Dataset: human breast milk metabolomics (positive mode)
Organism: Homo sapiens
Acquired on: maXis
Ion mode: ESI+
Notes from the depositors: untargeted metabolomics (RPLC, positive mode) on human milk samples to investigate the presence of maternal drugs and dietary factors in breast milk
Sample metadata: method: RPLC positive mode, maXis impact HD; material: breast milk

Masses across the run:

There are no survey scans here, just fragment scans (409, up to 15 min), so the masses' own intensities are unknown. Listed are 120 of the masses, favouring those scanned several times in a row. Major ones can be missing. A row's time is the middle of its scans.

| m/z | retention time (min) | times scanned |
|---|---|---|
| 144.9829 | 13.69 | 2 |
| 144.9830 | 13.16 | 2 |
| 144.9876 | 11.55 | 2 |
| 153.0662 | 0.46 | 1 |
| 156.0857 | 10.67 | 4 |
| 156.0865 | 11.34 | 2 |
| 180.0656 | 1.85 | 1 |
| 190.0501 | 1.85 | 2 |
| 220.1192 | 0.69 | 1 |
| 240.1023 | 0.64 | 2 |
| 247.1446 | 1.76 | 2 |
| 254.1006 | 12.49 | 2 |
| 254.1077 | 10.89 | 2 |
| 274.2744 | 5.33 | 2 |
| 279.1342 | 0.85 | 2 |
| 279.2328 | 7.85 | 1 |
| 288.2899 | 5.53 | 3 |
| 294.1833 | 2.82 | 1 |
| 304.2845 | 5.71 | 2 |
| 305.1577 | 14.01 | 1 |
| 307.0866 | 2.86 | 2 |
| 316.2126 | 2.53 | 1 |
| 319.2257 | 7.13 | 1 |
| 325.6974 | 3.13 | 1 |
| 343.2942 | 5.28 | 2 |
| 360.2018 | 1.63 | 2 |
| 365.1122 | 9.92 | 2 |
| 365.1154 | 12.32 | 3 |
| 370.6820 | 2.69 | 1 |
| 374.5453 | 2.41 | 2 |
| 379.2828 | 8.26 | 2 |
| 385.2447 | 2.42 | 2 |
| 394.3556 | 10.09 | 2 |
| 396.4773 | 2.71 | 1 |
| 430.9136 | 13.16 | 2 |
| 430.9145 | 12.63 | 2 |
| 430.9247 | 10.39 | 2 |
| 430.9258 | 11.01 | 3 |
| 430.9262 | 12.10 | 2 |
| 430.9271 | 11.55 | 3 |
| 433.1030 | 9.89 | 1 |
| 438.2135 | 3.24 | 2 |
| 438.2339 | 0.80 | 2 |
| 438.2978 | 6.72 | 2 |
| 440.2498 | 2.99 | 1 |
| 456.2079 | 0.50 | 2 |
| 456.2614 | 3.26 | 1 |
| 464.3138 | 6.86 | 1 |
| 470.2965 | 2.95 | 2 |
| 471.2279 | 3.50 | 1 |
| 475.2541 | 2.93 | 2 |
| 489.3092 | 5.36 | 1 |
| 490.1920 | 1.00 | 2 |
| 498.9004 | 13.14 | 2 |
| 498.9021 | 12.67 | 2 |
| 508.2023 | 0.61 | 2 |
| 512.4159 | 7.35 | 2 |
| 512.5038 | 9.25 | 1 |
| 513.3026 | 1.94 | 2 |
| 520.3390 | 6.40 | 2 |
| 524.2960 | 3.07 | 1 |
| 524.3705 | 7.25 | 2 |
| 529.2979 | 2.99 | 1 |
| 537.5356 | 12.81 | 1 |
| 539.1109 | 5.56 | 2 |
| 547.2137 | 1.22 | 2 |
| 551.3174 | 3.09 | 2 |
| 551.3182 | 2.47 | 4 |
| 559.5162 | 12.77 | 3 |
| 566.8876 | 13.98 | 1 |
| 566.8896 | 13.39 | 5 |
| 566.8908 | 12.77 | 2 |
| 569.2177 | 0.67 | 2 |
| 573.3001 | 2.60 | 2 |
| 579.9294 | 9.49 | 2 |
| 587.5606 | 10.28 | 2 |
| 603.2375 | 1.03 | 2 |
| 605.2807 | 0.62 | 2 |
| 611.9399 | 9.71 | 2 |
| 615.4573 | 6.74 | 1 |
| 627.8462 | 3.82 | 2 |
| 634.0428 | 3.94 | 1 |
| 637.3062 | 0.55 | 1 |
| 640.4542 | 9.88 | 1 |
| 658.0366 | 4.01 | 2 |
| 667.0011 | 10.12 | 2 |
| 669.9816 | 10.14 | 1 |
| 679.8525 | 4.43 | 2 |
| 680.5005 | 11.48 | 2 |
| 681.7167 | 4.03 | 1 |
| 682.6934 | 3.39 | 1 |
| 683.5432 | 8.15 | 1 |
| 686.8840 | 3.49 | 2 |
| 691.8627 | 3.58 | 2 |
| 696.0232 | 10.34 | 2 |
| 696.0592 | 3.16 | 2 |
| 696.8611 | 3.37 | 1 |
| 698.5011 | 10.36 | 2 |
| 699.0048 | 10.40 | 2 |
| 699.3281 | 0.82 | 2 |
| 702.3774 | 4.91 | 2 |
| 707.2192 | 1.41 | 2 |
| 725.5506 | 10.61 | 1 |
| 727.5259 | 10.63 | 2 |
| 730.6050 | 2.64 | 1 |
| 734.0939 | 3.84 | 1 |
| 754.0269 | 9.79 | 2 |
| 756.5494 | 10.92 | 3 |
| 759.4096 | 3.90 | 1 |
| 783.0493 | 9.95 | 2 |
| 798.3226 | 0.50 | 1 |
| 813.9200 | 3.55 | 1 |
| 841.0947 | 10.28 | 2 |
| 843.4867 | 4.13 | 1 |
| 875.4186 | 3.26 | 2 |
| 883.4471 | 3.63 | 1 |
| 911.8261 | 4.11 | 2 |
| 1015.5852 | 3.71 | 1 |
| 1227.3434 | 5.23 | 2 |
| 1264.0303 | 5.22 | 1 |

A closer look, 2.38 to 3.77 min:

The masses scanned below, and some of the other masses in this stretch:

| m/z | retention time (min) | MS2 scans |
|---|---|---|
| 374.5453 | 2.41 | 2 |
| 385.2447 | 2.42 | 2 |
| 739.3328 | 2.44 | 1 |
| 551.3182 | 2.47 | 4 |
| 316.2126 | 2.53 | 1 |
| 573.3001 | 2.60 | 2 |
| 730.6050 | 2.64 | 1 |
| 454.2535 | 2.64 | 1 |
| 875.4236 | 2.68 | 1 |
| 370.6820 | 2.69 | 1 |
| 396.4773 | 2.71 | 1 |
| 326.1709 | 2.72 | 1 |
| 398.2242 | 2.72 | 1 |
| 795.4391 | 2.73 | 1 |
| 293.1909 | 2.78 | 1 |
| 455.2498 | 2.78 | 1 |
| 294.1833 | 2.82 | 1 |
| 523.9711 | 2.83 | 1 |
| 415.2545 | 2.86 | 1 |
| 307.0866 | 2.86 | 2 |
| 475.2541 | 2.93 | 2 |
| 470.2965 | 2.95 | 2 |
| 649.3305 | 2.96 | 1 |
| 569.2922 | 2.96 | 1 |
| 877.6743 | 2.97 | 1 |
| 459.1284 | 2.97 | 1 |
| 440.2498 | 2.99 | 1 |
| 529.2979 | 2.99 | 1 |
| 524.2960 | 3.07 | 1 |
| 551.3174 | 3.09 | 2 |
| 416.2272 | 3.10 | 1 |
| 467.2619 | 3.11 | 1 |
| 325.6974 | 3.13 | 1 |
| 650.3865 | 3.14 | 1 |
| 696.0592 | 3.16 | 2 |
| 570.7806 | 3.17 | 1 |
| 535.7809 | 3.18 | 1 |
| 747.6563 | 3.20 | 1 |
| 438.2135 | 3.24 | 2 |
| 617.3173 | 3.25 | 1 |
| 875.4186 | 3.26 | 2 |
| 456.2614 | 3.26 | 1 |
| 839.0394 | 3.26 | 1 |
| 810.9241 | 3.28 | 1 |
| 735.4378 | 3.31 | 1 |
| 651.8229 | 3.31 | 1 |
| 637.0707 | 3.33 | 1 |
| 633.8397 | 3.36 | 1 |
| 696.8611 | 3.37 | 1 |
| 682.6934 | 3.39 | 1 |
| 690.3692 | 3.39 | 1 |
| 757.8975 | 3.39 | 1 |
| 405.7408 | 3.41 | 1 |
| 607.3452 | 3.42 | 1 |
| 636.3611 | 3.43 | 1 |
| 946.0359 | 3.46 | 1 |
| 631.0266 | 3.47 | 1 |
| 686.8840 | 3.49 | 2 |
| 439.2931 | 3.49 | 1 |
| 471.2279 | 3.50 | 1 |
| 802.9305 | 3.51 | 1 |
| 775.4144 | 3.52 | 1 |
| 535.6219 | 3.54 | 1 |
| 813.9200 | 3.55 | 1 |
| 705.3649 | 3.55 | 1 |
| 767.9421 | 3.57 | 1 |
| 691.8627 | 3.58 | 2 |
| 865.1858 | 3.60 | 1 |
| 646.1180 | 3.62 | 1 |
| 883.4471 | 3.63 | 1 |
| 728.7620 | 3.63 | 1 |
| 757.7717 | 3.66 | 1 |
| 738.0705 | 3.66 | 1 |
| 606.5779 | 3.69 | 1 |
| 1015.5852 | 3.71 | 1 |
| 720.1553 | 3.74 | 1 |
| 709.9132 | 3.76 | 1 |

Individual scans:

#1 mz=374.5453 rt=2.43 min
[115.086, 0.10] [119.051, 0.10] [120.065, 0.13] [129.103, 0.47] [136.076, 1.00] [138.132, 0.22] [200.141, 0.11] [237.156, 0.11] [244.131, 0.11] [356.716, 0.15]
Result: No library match. No confident formula. By mass alone: 120.065 C4H10NO3+, 115.086 C5H11N2O+.

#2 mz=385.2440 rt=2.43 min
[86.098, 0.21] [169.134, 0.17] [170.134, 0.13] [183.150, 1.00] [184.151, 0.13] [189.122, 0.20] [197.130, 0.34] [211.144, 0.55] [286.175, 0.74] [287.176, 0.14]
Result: Best ion formula, uncertain: C18H33N4O5+. Estimated probability 0.54.

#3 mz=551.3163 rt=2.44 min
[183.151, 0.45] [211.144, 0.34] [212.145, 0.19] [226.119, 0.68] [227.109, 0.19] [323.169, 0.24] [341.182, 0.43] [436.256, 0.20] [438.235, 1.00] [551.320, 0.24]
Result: Likely formula C26H42N6O7 ([M+H]+, ion C26H43N6O7+). Estimated probability 0.96. Likely class: Polypeptides.
Possible structures for C26H42N6O7 [M+H]+ (probability):
  0.08 CCC(C)C(N)C(=O)N1CCCC1C(=O)N1CCCC1C(=O)NC(CCC(N)=O)C(=O)N1CCCC1C(=O)O (in silico)
  0.04 CC(C)CC(N)C(=O)N1CCCC1C(=O)N1CCCC1C(=O)NC(CCC(N)=O)C(=O)N1CCCC1C(=O)O (in silico)
  0.88 other

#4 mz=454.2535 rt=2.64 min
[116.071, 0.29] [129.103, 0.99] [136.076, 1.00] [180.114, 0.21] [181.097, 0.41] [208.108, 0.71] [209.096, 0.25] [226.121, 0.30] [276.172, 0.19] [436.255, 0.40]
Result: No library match. No confident formula. By mass alone: 116.071 C5H10NO2+.

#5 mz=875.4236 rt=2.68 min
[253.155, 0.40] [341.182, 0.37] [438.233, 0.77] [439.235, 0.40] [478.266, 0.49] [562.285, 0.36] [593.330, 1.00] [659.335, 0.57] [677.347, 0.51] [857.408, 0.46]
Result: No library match. No confident formula. Neutral losses: H2O to 857.408.

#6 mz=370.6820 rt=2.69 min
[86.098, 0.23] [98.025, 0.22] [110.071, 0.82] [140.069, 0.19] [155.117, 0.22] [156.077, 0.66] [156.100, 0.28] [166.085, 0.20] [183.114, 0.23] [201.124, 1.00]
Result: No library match. No confident formula. By mass alone: 98.025 C4H4NO2+, 86.098 C5H12N+. Commonly read as 86.098 (leucine or isoleucine immonium), though other structures fit.

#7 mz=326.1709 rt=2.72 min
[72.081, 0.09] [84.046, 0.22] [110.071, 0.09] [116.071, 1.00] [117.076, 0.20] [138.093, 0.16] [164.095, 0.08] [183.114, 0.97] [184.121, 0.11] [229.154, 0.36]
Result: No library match. Formula candidates: C15H24N3O5+, score 0.26. By mass alone: 138.093 C8H12NO+, 116.071 C5H10NO2+, 84.046 C4H6NO+, 72.081 C4H10N+. Commonly read as 84.046 (glutamate or glutamine fragment), though other structures fit.

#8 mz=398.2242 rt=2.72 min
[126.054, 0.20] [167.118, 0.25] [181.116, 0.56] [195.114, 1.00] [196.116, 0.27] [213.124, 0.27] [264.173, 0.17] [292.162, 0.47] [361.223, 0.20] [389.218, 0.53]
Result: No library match. No confident formula.

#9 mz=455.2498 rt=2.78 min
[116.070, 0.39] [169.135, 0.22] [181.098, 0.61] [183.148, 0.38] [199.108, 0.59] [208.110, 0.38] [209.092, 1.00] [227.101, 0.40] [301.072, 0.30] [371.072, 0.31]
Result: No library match. No confident formula. By mass alone: 116.070 C5H10NO2+.

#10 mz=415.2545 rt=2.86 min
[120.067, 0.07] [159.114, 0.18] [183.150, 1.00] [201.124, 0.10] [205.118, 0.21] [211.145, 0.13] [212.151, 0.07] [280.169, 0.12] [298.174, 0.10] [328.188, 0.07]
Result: Best ion formula, uncertain: C18H39O10+. This ion alone may not settle the call. Some main peaks are unassigned, so the spectrum may be mixed.

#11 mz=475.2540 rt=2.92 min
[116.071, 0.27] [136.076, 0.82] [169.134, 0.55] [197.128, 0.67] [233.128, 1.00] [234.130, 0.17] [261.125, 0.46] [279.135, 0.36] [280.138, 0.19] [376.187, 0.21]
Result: Likely formula C24H34N4O6 ([M+H]+, ion C24H35N4O6+). Estimated probability 0.93. Likely class: Polypeptides. A better scan would help confirm this.
Possible structures for C24H34N4O6 [M+H]+ (probability):
  0.20 CC(C)C(N)C(=O)N1CCCC1C(=O)NC(Cc1ccc(O)cc1)C(=O)N1CCCC1C(=O)O (in silico)
  0.80 other

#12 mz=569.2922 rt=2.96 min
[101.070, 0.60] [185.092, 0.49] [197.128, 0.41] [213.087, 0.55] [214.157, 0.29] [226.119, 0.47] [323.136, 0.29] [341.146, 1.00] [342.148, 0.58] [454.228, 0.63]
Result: Fragment formulas: 454.228 C20H32N5O7+, 341.146 C14H21N4O6+. Likely formula C25H40N6O9 ([M+H]+, ion C25H41N6O9+). Estimated probability 0.94.
Possible structures for C25H40N6O9 [M+H]+ (probability):
  0.11 CCC(C)C(NC(=O)C(CCC(N)=O)NC(=O)C1CCCN1C(=O)C(N)CC(=O)O)C(=O)N1CCCC1C(=O)O (in silico)
  0.07 CC(C)CC(NC(=O)C(CCC(N)=O)NC(=O)C1CCCN1C(=O)C(N)CC(=O)O)C(=O)N1CCCC1C(=O)O (in silico)
  0.82 other

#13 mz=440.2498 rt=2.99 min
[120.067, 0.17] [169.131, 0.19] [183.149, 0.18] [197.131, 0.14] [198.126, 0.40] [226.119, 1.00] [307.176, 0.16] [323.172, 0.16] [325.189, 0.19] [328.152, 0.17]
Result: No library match. No confident formula.

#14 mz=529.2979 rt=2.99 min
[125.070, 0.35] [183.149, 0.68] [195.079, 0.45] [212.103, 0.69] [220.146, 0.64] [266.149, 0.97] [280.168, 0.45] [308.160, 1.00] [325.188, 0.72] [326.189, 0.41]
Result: Assigned product ions: 266.149 C13H20N3O3+, 212.103 C9H14N3O3+, 183.149 C10H19N2O+. Likely formula C23H40N6O8 ([M+H]+, ion C23H41N6O8+). Estimated probability 0.94. Likely class: Carboxylic acids and derivatives.

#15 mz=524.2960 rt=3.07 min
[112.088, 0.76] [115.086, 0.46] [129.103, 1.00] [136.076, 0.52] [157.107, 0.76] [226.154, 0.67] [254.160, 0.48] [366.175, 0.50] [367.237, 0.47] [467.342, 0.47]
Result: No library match. No confident formula. By mass alone: 115.086 C5H11N2O+.

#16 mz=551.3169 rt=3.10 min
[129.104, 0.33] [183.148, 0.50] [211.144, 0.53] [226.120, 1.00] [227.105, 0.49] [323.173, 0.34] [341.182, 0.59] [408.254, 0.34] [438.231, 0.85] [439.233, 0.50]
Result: Likely formula C26H42N6O7 ([M+H]+, ion C26H43N6O7+). Estimated probability 0.92. Likely class: Polypeptides. A better scan would help confirm this.
Possible structures for C26H42N6O7 [M+H]+ (probability):
  0.07 CCC(C)C(N)C(=O)N1CCCC1C(=O)N1CCCC1C(=O)NC(CCC(N)=O)C(=O)N1CCCC1C(=O)O (in silico)
  0.03 CC(C)CC(N)C(=O)N1CCCC1C(=O)N1CCCC1C(=O)NC(CCC(N)=O)C(=O)N1CCCC1C(=O)O (in silico)
  0.90 other

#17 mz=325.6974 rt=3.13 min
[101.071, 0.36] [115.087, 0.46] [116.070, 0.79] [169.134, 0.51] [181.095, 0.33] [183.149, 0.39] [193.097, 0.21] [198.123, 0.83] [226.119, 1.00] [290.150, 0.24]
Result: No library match. No confident formula. By mass alone: 116.070 C5H10NO2+, 115.087 C5H11N2O+, 101.071 C4H9N2O+.

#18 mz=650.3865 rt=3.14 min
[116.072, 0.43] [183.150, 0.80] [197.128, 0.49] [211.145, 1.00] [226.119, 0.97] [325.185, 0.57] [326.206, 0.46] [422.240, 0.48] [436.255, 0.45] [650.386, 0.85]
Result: Assigned ions: 226.119 C10H16N3O3+, 211.145 C11H19N2O2+, 197.128 C10H17N2O2+, 183.150 C10H19N2O+, 116.072 C5H10NO2+. Likely formula C31H51N7O8 ([M+H]+, ion C31H52N7O8+). Estimated probability 0.98.
Possible structures for C31H51N7O8 [M+H]+ (probability):
  0.07 CCC(C)C(NC(=O)C1CCCN1C(=O)C(CCC(N)=O)NC(=O)C1CCCN1C(=O)C(N)C(C)C)C(=O)N1CCCC1C(=O)O (in silico)
  0.04 CC(C)CC(NC(=O)C1CCCN1C(=O)C(CCC(N)=O)NC(=O)C1CCCN1C(=O)C(N)C(C)C)C(=O)N1CCCC1C(=O)O (in silico)
  0.89 other

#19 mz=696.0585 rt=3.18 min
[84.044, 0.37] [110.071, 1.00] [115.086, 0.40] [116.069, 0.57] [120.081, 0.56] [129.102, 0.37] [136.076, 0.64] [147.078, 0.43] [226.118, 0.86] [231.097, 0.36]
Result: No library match. No confident formula. By mass alone: 116.069 C5H10NO2+, 115.086 C5H11N2O+.

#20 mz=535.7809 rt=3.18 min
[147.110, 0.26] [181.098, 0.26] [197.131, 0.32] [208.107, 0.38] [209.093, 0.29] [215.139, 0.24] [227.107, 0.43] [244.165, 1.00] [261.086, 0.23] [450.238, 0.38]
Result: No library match. No confident formula.

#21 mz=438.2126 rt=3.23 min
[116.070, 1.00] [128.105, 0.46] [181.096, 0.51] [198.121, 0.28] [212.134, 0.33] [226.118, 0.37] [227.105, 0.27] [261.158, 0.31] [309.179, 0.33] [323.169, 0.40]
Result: Likely formula C20H33NO8 ([M+Na]+, ion C20H33NNaO8+). This ion alone may not settle the call. Estimated probability 0.72.

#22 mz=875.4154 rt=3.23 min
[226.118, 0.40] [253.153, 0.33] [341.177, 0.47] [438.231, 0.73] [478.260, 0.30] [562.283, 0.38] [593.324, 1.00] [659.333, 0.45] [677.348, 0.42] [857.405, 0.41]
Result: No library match. No confident formula. Neutral losses: H2O to 857.405.

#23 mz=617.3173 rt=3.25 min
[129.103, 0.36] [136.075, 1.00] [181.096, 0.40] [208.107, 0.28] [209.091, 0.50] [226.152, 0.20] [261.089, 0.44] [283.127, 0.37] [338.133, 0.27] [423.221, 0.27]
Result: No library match. No confident formula.

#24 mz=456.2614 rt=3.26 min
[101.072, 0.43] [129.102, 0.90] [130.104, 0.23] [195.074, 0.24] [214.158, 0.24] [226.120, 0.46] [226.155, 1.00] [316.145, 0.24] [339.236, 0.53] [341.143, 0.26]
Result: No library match. No confident formula. By mass alone: 101.072 C4H9N2O+.

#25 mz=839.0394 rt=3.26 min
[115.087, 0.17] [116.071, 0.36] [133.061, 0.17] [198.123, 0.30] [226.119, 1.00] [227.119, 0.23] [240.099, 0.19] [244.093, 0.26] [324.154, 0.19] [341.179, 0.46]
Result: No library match. No confident formula. By mass alone: 116.071 C5H10NO2+, 115.087 C5H11N2O+.

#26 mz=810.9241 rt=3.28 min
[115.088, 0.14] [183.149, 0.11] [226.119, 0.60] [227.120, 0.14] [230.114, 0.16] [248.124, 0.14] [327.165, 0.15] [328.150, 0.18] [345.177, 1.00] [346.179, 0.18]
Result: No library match. No confident formula. By mass alone: 115.088 C5H11N2O+.

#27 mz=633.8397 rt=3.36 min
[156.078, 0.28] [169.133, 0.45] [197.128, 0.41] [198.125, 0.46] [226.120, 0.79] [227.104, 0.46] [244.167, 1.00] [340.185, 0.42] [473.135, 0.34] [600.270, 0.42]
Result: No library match. No confident formula.

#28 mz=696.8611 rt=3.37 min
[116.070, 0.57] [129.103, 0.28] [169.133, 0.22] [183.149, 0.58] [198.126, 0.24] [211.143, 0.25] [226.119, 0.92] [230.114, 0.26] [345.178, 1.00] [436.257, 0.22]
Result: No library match. No confident formula. By mass alone: 116.070 C5H10NO2+.

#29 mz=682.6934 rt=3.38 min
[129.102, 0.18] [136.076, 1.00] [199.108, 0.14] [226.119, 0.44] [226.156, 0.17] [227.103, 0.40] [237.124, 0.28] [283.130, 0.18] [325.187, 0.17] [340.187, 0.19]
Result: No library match. No confident formula.

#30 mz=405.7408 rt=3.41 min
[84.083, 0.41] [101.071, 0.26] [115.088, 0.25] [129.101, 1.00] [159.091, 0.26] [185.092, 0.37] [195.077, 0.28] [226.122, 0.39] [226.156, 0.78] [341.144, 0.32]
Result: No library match. No confident formula. By mass alone: 115.088 C5H11N2O+, 101.071 C4H9N2O+.

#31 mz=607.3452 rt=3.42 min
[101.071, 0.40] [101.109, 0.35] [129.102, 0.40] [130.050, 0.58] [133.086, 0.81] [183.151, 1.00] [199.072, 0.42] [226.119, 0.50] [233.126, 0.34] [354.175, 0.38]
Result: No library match. No confident formula. By mass alone: 101.071 C4H9N2O+.

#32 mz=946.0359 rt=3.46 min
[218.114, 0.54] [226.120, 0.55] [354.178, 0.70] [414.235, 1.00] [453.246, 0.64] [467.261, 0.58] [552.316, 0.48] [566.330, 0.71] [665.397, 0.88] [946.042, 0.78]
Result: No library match. No confident formula.

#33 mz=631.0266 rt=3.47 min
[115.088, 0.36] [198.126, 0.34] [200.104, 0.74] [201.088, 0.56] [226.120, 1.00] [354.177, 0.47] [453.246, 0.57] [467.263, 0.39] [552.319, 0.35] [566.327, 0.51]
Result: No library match. No confident formula. By mass alone: 115.088 C5H11N2O+.

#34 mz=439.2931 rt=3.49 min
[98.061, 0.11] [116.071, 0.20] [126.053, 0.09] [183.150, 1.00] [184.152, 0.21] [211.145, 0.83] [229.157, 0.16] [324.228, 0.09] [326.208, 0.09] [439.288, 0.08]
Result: Fragments: 211.145 C11H19N2O2+, 183.150 C10H19N2O+. Likely formula C22H38N4O5 ([M+H]+, ion C22H39N4O5+). Estimated probability 0.95. Likely class: Polypeptides.
Possible structures for C22H38N4O5 [M+H]+ (probability):
  0.07 CC(C)CC(N)C(=O)N1CCCC1C(=O)NC(CC(C)C)C(=O)N1CCCC1C(=O)O (in silico)
  0.04 CCC(C)C(N)C(=O)N1CCCC1C(=O)NC(CC(C)C)C(=O)N1CCCC1C(=O)O (in silico)
  0.03 CCC(C)C(NC(=O)C1CCCN1C(=O)C(N)CC(C)C)C(=O)N1CCCC1C(=O)O (in silico)
  0.86 other

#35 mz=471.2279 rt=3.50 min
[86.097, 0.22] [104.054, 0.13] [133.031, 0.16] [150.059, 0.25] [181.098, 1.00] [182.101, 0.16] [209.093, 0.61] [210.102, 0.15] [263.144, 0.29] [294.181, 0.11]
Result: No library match. No confident formula. By mass alone: 86.097 C5H12N+. Commonly read as 86.097 (leucine or isoleucine immonium), though other structures fit.

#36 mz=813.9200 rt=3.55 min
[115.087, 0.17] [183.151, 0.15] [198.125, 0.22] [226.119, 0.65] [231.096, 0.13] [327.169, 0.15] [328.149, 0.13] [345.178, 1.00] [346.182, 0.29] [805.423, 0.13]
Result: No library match. No confident formula. By mass alone: 115.087 C5H11N2O+.

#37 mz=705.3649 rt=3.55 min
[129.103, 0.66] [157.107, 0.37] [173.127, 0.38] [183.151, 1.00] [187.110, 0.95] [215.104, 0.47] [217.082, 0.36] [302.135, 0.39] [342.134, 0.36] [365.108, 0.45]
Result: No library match. No confident formula.

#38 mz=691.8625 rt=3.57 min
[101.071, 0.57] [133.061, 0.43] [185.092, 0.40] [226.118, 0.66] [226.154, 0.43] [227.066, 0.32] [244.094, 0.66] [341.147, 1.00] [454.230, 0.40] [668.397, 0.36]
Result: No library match. No confident formula. By mass alone: 101.071 C4H9N2O+.

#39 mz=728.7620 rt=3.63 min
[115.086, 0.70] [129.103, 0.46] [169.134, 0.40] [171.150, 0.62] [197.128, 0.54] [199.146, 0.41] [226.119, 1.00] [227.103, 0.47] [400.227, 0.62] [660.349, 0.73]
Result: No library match. No confident formula. By mass alone: 115.086 C5H11N2O+.

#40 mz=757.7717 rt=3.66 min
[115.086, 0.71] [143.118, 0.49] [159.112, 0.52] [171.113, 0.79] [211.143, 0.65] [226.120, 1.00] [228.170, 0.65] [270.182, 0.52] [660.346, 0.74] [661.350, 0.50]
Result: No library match. No confident formula. By mass alone: 115.086 C5H11N2O+.

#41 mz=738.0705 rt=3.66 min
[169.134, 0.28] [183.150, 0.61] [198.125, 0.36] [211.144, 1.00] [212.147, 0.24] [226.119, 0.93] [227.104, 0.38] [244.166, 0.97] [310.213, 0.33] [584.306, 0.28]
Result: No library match. No confident formula.

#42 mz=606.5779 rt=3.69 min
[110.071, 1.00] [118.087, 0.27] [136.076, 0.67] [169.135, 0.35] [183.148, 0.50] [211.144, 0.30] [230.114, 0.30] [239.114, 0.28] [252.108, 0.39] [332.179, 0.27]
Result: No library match. No confident formula. By mass alone: 118.087 C5H12NO2+.

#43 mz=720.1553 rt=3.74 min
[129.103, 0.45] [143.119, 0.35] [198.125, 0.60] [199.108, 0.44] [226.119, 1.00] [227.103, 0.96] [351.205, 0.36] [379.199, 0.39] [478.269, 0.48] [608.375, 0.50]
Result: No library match. No confident formula.

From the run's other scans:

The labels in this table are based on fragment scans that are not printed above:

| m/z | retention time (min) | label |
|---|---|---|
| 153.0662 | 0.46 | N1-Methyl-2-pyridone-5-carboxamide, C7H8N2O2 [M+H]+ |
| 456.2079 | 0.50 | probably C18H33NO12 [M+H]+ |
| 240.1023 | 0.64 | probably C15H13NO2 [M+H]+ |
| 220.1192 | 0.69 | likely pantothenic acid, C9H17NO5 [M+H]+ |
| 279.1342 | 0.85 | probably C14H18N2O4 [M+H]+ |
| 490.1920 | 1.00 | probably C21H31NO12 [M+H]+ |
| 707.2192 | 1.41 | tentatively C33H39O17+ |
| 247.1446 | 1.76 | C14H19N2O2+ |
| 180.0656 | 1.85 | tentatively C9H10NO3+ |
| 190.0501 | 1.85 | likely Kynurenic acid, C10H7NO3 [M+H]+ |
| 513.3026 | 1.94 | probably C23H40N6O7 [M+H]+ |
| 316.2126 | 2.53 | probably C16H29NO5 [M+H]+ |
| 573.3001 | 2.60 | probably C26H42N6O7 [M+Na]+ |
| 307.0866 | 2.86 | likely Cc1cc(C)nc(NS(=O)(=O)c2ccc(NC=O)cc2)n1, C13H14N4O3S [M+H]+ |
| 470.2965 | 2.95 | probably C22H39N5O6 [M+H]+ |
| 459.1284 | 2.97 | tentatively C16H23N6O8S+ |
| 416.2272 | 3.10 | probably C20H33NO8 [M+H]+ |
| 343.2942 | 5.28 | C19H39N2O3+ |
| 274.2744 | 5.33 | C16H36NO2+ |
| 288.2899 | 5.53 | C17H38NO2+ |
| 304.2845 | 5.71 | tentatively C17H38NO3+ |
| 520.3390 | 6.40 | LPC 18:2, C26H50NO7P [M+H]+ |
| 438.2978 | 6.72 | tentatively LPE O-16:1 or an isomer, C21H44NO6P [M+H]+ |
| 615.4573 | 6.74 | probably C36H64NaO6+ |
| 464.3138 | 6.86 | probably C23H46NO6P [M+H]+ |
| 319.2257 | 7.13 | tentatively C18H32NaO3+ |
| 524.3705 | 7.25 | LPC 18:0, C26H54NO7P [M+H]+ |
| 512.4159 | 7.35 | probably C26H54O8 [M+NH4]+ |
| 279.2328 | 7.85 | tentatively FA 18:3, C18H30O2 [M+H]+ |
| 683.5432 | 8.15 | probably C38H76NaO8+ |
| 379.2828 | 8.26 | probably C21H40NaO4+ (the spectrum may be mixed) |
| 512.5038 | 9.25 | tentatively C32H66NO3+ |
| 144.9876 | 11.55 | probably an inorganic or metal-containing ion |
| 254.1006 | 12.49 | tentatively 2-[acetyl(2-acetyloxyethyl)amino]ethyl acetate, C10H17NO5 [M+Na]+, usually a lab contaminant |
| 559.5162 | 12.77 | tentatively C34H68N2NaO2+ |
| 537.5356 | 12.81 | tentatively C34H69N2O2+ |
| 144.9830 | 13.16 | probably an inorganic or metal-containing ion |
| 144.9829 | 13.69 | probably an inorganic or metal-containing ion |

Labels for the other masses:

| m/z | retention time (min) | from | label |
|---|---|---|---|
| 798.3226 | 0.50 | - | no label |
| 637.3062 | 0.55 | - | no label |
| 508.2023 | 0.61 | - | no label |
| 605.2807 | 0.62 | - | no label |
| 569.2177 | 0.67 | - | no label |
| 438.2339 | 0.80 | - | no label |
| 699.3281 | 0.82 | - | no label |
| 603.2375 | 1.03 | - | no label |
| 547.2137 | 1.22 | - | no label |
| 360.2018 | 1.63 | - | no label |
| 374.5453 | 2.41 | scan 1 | no label |
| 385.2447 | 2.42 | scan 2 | tentatively C18H33N4O5+ |
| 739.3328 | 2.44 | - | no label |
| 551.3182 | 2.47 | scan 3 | probably C26H42N6O7 [M+H]+ |
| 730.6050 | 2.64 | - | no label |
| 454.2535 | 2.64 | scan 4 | no label |
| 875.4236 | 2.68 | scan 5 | no label |
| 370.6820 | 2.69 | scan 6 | no label |
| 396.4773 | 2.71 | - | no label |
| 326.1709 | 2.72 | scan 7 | no label |
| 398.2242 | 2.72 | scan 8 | no label |
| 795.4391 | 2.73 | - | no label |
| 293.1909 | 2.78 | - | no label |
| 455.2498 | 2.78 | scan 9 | no label |
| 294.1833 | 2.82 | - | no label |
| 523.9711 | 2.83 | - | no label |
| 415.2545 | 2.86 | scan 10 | tentatively C18H39O10+ (the spectrum may be mixed) |
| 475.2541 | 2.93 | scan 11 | probably C24H34N4O6 [M+H]+ |
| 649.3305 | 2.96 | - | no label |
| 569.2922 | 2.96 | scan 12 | probably C25H40N6O9 [M+H]+ |
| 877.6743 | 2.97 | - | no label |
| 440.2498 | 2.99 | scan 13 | no label |
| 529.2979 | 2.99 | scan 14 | probably C23H40N6O8 [M+H]+ |
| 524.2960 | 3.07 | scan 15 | no label |
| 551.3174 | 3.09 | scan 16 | probably C26H42N6O7 [M+H]+ |
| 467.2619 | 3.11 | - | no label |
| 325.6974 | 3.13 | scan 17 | no label |
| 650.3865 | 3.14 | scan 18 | probably C31H51N7O8 [M+H]+ |
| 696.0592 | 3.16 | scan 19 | no label |
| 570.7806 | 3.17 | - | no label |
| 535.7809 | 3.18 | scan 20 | no label |
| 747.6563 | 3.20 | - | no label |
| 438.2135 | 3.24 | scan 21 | probably C20H33NO8 [M+Na]+ |
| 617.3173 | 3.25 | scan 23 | no label |
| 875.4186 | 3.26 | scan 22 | no label |
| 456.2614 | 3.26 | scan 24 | no label |
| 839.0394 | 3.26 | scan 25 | no label |
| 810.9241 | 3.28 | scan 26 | no label |
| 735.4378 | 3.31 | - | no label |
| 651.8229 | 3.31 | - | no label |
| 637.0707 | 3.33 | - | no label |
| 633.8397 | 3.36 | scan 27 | no label |
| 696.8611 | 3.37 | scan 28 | no label |
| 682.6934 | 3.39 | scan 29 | no label |
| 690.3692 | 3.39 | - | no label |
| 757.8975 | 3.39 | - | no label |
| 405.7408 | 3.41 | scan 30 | no label |
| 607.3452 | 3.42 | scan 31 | no label |
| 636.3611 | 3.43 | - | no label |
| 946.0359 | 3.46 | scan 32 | no label |
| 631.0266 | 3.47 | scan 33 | no label |
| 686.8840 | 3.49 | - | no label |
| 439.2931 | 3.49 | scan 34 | probably C22H38N4O5 [M+H]+ |
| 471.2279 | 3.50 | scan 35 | no label |
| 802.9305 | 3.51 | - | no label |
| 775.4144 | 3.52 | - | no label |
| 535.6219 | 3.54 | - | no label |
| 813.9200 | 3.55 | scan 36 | no label |
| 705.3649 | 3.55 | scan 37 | no label |
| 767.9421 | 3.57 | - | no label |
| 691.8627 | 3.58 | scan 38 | no label |
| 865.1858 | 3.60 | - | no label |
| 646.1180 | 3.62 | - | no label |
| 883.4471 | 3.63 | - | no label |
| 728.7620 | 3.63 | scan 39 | no label |
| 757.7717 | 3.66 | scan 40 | no label |
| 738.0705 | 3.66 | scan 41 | no label |
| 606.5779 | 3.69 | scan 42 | no label |
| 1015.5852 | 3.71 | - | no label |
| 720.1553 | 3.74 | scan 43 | no label |
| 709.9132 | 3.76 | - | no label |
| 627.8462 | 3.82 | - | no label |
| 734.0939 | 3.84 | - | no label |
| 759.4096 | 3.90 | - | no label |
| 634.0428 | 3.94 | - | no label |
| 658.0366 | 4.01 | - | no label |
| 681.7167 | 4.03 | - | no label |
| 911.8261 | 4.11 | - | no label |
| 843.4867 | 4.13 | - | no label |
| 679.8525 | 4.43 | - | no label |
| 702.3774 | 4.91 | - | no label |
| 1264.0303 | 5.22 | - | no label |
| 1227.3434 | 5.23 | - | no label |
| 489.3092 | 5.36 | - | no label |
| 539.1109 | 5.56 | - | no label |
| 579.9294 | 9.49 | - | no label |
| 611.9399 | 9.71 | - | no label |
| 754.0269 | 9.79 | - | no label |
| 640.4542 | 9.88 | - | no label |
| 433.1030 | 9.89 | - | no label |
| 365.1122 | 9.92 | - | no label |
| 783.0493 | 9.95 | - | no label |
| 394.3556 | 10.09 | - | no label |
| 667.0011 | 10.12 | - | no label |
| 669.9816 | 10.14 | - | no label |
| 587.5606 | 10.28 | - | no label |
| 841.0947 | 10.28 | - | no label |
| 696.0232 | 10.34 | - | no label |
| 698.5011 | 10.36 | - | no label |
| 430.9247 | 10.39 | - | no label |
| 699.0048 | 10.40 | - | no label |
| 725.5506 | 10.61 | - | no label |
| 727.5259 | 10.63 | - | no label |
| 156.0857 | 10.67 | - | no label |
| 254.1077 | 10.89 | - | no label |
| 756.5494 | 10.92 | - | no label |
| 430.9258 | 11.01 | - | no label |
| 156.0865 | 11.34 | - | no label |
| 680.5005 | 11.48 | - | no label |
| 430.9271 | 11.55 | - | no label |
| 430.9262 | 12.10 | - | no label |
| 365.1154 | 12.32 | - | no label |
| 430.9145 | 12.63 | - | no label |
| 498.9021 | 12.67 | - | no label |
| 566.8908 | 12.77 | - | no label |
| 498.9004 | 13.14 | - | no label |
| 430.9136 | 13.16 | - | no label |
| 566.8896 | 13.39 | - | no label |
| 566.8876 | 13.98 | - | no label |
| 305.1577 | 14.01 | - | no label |